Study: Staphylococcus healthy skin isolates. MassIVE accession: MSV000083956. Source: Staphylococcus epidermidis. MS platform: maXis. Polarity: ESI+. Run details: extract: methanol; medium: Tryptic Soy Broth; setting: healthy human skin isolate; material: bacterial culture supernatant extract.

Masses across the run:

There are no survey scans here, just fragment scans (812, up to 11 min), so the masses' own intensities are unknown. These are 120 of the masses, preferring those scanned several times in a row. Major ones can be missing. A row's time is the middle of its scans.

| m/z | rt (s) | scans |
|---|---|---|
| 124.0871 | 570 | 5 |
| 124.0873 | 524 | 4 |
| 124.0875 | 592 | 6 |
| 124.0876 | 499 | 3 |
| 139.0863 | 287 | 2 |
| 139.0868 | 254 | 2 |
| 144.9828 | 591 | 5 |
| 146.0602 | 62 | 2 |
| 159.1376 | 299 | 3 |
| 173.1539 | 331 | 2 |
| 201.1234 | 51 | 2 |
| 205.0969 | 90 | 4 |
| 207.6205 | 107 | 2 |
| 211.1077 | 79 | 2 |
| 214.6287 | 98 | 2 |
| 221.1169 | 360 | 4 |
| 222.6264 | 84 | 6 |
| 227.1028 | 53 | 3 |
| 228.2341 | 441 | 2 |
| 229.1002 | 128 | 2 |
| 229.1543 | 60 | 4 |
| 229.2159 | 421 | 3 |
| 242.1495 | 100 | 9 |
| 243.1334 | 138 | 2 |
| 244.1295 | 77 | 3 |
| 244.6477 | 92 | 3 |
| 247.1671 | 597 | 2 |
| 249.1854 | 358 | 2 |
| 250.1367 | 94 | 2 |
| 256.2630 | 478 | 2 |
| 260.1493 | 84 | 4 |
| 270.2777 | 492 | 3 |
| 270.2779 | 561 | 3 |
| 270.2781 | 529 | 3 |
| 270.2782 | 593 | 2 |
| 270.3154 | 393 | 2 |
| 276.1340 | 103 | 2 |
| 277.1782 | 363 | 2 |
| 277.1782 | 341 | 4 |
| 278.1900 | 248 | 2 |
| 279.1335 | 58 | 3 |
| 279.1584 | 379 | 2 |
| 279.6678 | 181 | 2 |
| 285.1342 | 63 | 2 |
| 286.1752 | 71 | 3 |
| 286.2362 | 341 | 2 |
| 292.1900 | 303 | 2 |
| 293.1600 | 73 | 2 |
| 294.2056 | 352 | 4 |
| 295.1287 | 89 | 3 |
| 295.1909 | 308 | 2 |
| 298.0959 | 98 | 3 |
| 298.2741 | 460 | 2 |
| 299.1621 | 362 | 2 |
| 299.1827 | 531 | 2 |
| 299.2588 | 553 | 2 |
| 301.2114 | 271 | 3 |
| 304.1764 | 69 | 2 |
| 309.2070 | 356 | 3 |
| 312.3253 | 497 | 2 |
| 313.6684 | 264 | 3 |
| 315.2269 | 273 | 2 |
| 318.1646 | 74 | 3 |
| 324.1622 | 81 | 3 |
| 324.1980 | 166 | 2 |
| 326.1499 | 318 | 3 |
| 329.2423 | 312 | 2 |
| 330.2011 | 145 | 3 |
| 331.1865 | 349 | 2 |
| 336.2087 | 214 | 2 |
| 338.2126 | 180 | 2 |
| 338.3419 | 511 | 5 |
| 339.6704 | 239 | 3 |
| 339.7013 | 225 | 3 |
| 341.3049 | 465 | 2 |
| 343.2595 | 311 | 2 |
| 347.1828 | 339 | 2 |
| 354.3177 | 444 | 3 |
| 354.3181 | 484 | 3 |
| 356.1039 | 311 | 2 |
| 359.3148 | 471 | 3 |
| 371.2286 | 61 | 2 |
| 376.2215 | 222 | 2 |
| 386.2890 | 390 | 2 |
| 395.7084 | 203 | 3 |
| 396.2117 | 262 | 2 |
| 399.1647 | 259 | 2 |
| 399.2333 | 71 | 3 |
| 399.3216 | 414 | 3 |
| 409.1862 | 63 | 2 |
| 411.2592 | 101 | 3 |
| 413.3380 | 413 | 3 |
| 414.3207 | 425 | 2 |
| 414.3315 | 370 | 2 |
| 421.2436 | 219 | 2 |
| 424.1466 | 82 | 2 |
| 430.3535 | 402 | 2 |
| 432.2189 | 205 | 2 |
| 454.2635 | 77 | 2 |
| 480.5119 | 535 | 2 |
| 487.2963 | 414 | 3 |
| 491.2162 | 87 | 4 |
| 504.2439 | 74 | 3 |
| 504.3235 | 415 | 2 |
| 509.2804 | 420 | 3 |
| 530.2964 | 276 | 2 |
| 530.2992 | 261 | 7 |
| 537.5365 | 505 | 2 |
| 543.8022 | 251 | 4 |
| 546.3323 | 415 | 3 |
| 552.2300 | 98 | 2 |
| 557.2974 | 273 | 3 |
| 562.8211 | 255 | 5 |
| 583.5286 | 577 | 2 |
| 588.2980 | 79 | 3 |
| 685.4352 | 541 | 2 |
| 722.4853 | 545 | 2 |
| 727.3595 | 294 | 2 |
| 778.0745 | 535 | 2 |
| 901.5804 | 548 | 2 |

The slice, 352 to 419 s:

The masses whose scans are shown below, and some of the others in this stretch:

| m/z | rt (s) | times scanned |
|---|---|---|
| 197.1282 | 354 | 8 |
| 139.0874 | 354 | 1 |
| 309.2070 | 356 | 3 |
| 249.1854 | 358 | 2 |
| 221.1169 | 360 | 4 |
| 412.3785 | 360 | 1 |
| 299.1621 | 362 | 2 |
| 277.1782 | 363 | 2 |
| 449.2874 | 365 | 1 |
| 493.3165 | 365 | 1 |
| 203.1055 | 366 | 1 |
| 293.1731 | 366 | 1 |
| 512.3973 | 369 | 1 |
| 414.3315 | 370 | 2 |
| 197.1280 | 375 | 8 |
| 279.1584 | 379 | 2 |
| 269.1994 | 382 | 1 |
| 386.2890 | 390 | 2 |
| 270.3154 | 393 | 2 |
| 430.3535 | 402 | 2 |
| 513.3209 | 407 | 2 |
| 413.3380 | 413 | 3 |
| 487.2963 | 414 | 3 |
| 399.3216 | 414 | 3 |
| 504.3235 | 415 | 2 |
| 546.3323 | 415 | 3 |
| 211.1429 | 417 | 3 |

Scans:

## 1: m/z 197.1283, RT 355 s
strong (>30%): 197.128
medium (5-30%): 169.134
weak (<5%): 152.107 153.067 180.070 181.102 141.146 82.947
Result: Tentative composition C10H17N2O2+.
Chance of each structure for C10H16N2O2 [M+H]+: 19% 3-methyl-4-(2-oxocyclopentyl)piperazin-2-one, CC1C(=O)NCCN1C1CCCC1=O | 5% 10-methyl-1,8-diazabicyclo[5.3.1]undecane-6,9-dione, CC1C(=O)NC2CN1CCCCC2=O | 4% CC(C)CC1C(=O)NC2CCC(=O)N21 | 72% something else
Peak assignments: 152.107: C9H14NO+ loss of CH3NO | 153.067: C7H9N2O2+ loss of C3H8 | 169.134: C9H17N2O+ loss of CO | 197.128: precursor

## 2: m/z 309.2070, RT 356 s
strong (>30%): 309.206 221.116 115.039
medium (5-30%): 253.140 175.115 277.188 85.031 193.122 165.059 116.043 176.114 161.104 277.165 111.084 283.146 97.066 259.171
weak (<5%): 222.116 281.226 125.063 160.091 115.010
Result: Tentative composition C18H29O4+. A better scan would help confirm this.
Peak assignments: 97.066: C6H9O+ | 115.039: C5H7O3+ | 193.122: C12H17O2+ | 221.116: C13H17O3+ loss of C5H12O | 253.140: C14H21O4+ loss of C4H8 | 259.171: C17H23O2+ | 309.206: precursor

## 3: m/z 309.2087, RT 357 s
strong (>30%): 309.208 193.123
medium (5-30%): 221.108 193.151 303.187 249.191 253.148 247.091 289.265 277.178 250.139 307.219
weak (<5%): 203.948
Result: Tentative composition C18H29O4+. A better scan would help confirm this.

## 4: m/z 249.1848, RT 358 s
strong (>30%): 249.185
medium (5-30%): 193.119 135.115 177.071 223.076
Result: Composition C16H25O2+; not identified further. A better scan would help confirm this.

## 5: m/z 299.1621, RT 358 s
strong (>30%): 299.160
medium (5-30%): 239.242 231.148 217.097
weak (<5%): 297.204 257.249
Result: Composition C17H24NaO3+; not identified further. Another ion of the same compound would help confirm this.

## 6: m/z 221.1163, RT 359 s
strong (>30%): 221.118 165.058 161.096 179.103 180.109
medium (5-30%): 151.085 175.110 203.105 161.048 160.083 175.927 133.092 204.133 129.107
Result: Tentative composition C13H17O3+. May be an in-source fragment.

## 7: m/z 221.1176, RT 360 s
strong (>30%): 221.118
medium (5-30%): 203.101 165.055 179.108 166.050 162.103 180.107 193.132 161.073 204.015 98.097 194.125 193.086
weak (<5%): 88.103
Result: Composition C13H17O3+; not identified further. A better scan would help confirm this.

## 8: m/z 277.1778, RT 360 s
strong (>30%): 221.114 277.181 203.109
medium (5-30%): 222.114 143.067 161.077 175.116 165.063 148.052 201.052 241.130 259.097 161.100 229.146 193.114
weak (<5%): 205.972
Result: Tentative composition C17H25O3+. A better scan would help confirm this. Much of the strong signal is not assigned to this ion.

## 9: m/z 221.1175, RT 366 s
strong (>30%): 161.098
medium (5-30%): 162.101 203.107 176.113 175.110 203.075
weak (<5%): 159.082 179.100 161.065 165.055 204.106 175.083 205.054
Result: Composition C13H17O3+; not identified further. A better scan would help confirm this.
Peak assignments: 161.098: C11H13O+ loss of C2H4O2 | 175.110: C12H15O+ loss of CH2O2 | 203.107: C13H15O2+ loss of H2O

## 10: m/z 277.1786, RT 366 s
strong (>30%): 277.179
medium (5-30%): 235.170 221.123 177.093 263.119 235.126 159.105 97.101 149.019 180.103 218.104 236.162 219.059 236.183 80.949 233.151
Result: Composition C17H25O3+; not identified further. A better scan would help confirm this.

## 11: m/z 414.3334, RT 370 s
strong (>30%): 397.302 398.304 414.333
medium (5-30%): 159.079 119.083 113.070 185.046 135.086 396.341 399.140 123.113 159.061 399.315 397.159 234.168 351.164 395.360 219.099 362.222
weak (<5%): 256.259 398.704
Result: Likely formula C22H43N3O4 ([M+H]+, ion C22H44N3O4+). Class: Carboxylic acids and derivatives.
Chance of each structure for C22H43N3O4 [M+H]+: 17% Citrulline-C16:0, CCCCCCCCCCCCCCCC(=O)NC(CCCNC(N)=O)C(=O)O (in silico) | 83% something else
Peak assignments: 113.070: C5H9N2O+ | 119.083: C4H11N2O2+ | 234.168: C11H24NO4+ | 397.302: C22H41N2O4+ loss of NH3 | 414.333: precursor

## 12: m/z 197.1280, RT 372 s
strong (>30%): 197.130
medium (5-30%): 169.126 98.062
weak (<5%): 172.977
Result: Tentative composition C10H17N2O2+. A better scan would help confirm this.

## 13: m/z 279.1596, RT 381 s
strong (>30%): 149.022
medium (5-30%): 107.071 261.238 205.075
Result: Tentative composition C16H23O4+. Class: Benzene and substituted derivatives.
Peak assignments: 107.071: C4H11O3+ | 149.022: C8H5O3+

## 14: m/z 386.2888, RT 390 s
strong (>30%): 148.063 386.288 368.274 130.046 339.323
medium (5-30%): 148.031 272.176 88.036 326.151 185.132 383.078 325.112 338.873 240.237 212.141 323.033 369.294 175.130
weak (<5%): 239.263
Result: Tentative composition C21H40NO5+.

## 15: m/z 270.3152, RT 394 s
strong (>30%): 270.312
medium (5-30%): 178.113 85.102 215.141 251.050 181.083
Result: Composition C18H40N+; not identified further.

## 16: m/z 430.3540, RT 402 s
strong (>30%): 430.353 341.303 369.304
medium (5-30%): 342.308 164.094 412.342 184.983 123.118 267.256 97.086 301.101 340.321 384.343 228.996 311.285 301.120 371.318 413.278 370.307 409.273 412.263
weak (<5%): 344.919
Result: Neutral losses: H2O to 412.342. Small ions: 123.118 C9H15+.

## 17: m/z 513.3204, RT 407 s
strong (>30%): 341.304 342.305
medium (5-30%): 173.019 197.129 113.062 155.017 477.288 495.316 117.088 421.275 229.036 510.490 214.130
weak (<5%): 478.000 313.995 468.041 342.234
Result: Probably LPG 18:0, C24H49O9P, as [M+H]+.
Peak assignments: 173.019: C3H10O6P+ | 197.129: C8H22O3P+ | 341.304: C21H41O3+

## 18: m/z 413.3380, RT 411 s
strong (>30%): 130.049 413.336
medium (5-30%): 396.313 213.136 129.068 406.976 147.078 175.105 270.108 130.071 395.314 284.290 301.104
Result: Tentatively N-Stearoyl glutamine, CCCCCCCCCCCCCCCCCC(=O)NC(CCC(N)=O)C(=O)O or a related isomer (C23H44N2O4, [M+H]+).
Chance of each structure for C23H44N2O4 [M+H]+: 36% N-Stearoyl glutamine, CCCCCCCCCCCCCCCCCC(=O)NC(CCC(N)=O)C(=O)O | 4% 2-amino-5-(octadecanoylamino)-5-oxopentanoic acid, CCCCCCCCCCCCCCCCCC(=O)NC(=O)CCC(N)C(=O)O | 60% something else
Peak assignments: 129.068: C10H9+ | 130.049: C5H8NO3+ | 147.078: C10H11O+ | 396.313: C23H42NO4+ loss of NH3 | 413.336: precursor

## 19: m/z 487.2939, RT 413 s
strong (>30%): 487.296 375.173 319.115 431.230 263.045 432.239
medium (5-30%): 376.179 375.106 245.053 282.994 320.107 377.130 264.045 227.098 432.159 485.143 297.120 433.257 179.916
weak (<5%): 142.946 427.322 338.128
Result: Tentatively CC(C)(C)c1cc2c(c(C(C)(C)C)c1)OP(=O)(O)Oc1c(cc(C(C)(C)C)cc1C(C)(C)C)C2 (C29H43O4P, [M+H]+). Class: Organic phosphoric acids and derivatives.
Chance of each structure for C29H43O4P [M+H]+: 54% CC(C)(C)c1cc2c(c(C(C)(C)C)c1)OP(=O)(O)Oc1c(cc(C(C)(C)C)cc1C(C)(C)C)C2 | 3% COP1(=O)Oc2c(cc(C(C)(C)C)cc2C(C)(C)C)-c2cc(C(C)(C)C)cc(C(C)(C)C)c2O1 | 3% CC(C)(C)c1cc(C(C)(C)C)c2cc1Cc1cc(c(C(C)(C)C)cc1C(C)(C)C)OP(=O)(O)O2 | 40% something else
Peak assignments: 263.045: C13H12O4P+ | 375.173: C21H28O4P+ | 431.230: C25H36O4P+ loss of C4H8 | 487.296: precursor

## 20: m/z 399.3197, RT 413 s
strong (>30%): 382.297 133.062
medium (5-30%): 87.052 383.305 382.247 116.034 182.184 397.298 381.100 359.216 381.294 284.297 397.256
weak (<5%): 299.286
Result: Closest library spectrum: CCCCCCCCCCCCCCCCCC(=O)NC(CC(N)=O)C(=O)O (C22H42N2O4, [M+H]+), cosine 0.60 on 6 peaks; too weak to name it. Formula candidates: C22H43N2O4+ 0.80. If right, neutral C22H42N2O4, [M+H]+. If C22H43N2O4+: assigned ions: 382.297 C22H40NO4+, 284.297 C18H38NO+, 133.062 C4H9N2O3+, 116.034 C4H6NO3+. Neutral losses: NH3 to 382.297.

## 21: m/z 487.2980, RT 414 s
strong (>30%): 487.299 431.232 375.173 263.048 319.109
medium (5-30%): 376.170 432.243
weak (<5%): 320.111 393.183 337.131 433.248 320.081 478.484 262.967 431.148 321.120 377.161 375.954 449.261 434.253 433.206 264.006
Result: Tentatively CC(C)(C)c1cc2c(c(C(C)(C)C)c1)OP(=O)(O)Oc1c(cc(C(C)(C)C)cc1C(C)(C)C)C2 (C29H43O4P, [M+H]+). Class: Organic phosphoric acids and derivatives.
Chance of each structure for C29H43O4P [M+H]+: 51% CC(C)(C)c1cc2c(c(C(C)(C)C)c1)OP(=O)(O)Oc1c(cc(C(C)(C)C)cc1C(C)(C)C)C2 | 4% CC(C)(C)c1ccc2c(C(C)(C)C)c1Cc1c(C(C)(C)C)ccc(c1C(C)(C)C)OP(=O)(O)O2 | 4% COP1(=O)Oc2c(cc(C(C)(C)C)cc2C(C)(C)C)-c2cc(C(C)(C)C)cc(C(C)(C)C)c2O1 | 4% CC(C)(C)c1cc2c(c(C(C)(C)C)c1)Cc1c(cc(C(C)(C)C)cc1C(C)(C)C)OP(=O)(O)O2 | 37% something else
Peak assignments: 319.109: C17H20O4P+ | 375.173: C21H28O4P+ | 431.232: C25H36O4P+ loss of C4H8 | 487.299: precursor

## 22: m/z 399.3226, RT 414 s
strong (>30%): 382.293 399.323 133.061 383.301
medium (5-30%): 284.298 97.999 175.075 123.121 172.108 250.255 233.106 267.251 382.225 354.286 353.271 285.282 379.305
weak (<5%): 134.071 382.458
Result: Tentatively 4-amino-2-(octadecanoylamino)-4-oxobutanoic acid, CCCCCCCCCCCCCCCCCC(=O)NC(CC(N)=O)C(=O)O or a related isomer (C22H42N2O4, [M+H]+).
Chance of each structure for C22H42N2O4 [M+H]+: 38% 4-amino-2-(octadecanoylamino)-4-oxobutanoic acid, CCCCCCCCCCCCCCCCCC(=O)NC(CC(N)=O)C(=O)O | 62% something else
Peak assignments: 133.061: C4H9N2O3+ | 175.075: C11H11O2+ | 250.255: C17H32N+ | 353.271: C21H37O4+ loss of CH6N2 | 382.293: C22H40NO4+ loss of NH3 | 399.323: precursor

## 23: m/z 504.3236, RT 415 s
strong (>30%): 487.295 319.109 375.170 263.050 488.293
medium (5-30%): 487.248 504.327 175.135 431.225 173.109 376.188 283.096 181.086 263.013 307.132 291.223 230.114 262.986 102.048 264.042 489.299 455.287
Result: Appears at about the same time as scan 19, and together they fit one molecule, C29H43O4P, as [M+H]+ there and [M+NH4]+ here. The ion is then C29H47NO4P+.
Peak assignments: 319.109: C17H20O4P+ | 375.170: C21H28O4P+ | 487.295: C29H44O4P+ loss of NH3 | 488.293: C28H43NO4P+ loss of CH4 | 504.327: precursor

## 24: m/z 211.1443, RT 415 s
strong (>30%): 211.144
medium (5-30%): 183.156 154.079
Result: Composition C11H19N2O2+; not identified further. A better scan would help confirm this.

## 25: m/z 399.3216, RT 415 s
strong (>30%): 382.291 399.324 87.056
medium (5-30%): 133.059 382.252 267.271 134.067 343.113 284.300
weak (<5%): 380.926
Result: [M+H]+ of C22H42N2O4; probably 4-amino-2-(octadecanoylamino)-4-oxobutanoic acid, CCCCCCCCCCCCCCCCCC(=O)NC(CC(N)=O)C(=O)O or a near isomer.
Peak assignments: 87.056: C3H7N2O+ | 133.059: C4H9N2O3+ | 382.291: C22H40NO4+ loss of NH3 | 399.324: precursor

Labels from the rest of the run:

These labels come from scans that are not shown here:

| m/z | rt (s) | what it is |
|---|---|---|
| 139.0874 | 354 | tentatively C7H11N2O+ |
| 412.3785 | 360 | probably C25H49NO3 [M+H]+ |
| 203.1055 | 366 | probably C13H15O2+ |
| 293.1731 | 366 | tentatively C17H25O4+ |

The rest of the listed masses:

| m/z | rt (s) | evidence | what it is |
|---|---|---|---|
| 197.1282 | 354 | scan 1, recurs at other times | tentatively C10H17N2O2+ (perhaps background, or a peak's tail) |
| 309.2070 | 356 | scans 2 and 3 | tentatively C18H29O4+ |
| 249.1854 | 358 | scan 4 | probably C16H25O2+ |
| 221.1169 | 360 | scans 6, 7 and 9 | tentatively C13H17O3+ |
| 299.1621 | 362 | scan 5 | probably C17H24NaO3+ |
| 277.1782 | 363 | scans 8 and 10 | tentatively C17H25O3+ (the spectrum may be mixed) |
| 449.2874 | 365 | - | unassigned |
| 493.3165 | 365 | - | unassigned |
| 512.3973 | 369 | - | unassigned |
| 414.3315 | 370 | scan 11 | probably C22H43N3O4 [M+H]+ |
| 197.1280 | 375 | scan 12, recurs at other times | tentatively C10H17N2O2+ (perhaps background, or a peak's tail) |
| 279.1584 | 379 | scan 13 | tentatively C16H23O4+ |
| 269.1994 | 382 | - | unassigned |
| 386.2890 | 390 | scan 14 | tentatively C21H40NO5+ |
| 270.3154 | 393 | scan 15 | probably C18H40N+ |
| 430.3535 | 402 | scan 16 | unassigned |
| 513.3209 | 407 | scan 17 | likely LPG 18:0, C24H49O9P [M+H]+ |
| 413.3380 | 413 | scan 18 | tentatively N-Stearoyl glutamine or an isomer, C23H44N2O4 [M+H]+ |
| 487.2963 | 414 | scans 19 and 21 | tentatively CC(C)(C)c1cc2c(c(C(C)(C)C)c1)OP(=O)(O)Oc1c(cc(C(C)(C)C)cc1C(C)(C)C)C2, C29H43O4P [M+H]+, usually a lab contaminant |
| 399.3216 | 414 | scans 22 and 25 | likely 4-amino-2-(octadecanoylamino)-4-oxobutanoic acid or an isomer, C22H42N2O4 [M+H]+ |
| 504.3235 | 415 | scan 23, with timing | probably [M+NH4]+ of the molecule that gives 487.2963 (C29H43O4P), usually a lab contaminant |
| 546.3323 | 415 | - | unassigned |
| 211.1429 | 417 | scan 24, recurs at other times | probably C11H19N2O2+ (perhaps background, or a peak's tail) |

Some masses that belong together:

- At 414 s, 2 masses probably come from one molecule, tentatively CC(C)(C)c1cc2c(c(C(C)(C)C)c1)OP(=O)(O)Oc1c(cc(C(C)(C)C)cc1C(C)(C)C)C2 (C29H43O4P), usually a lab contaminant: 487.2963 [M+H]+ and 504.3235 [M+NH4]+.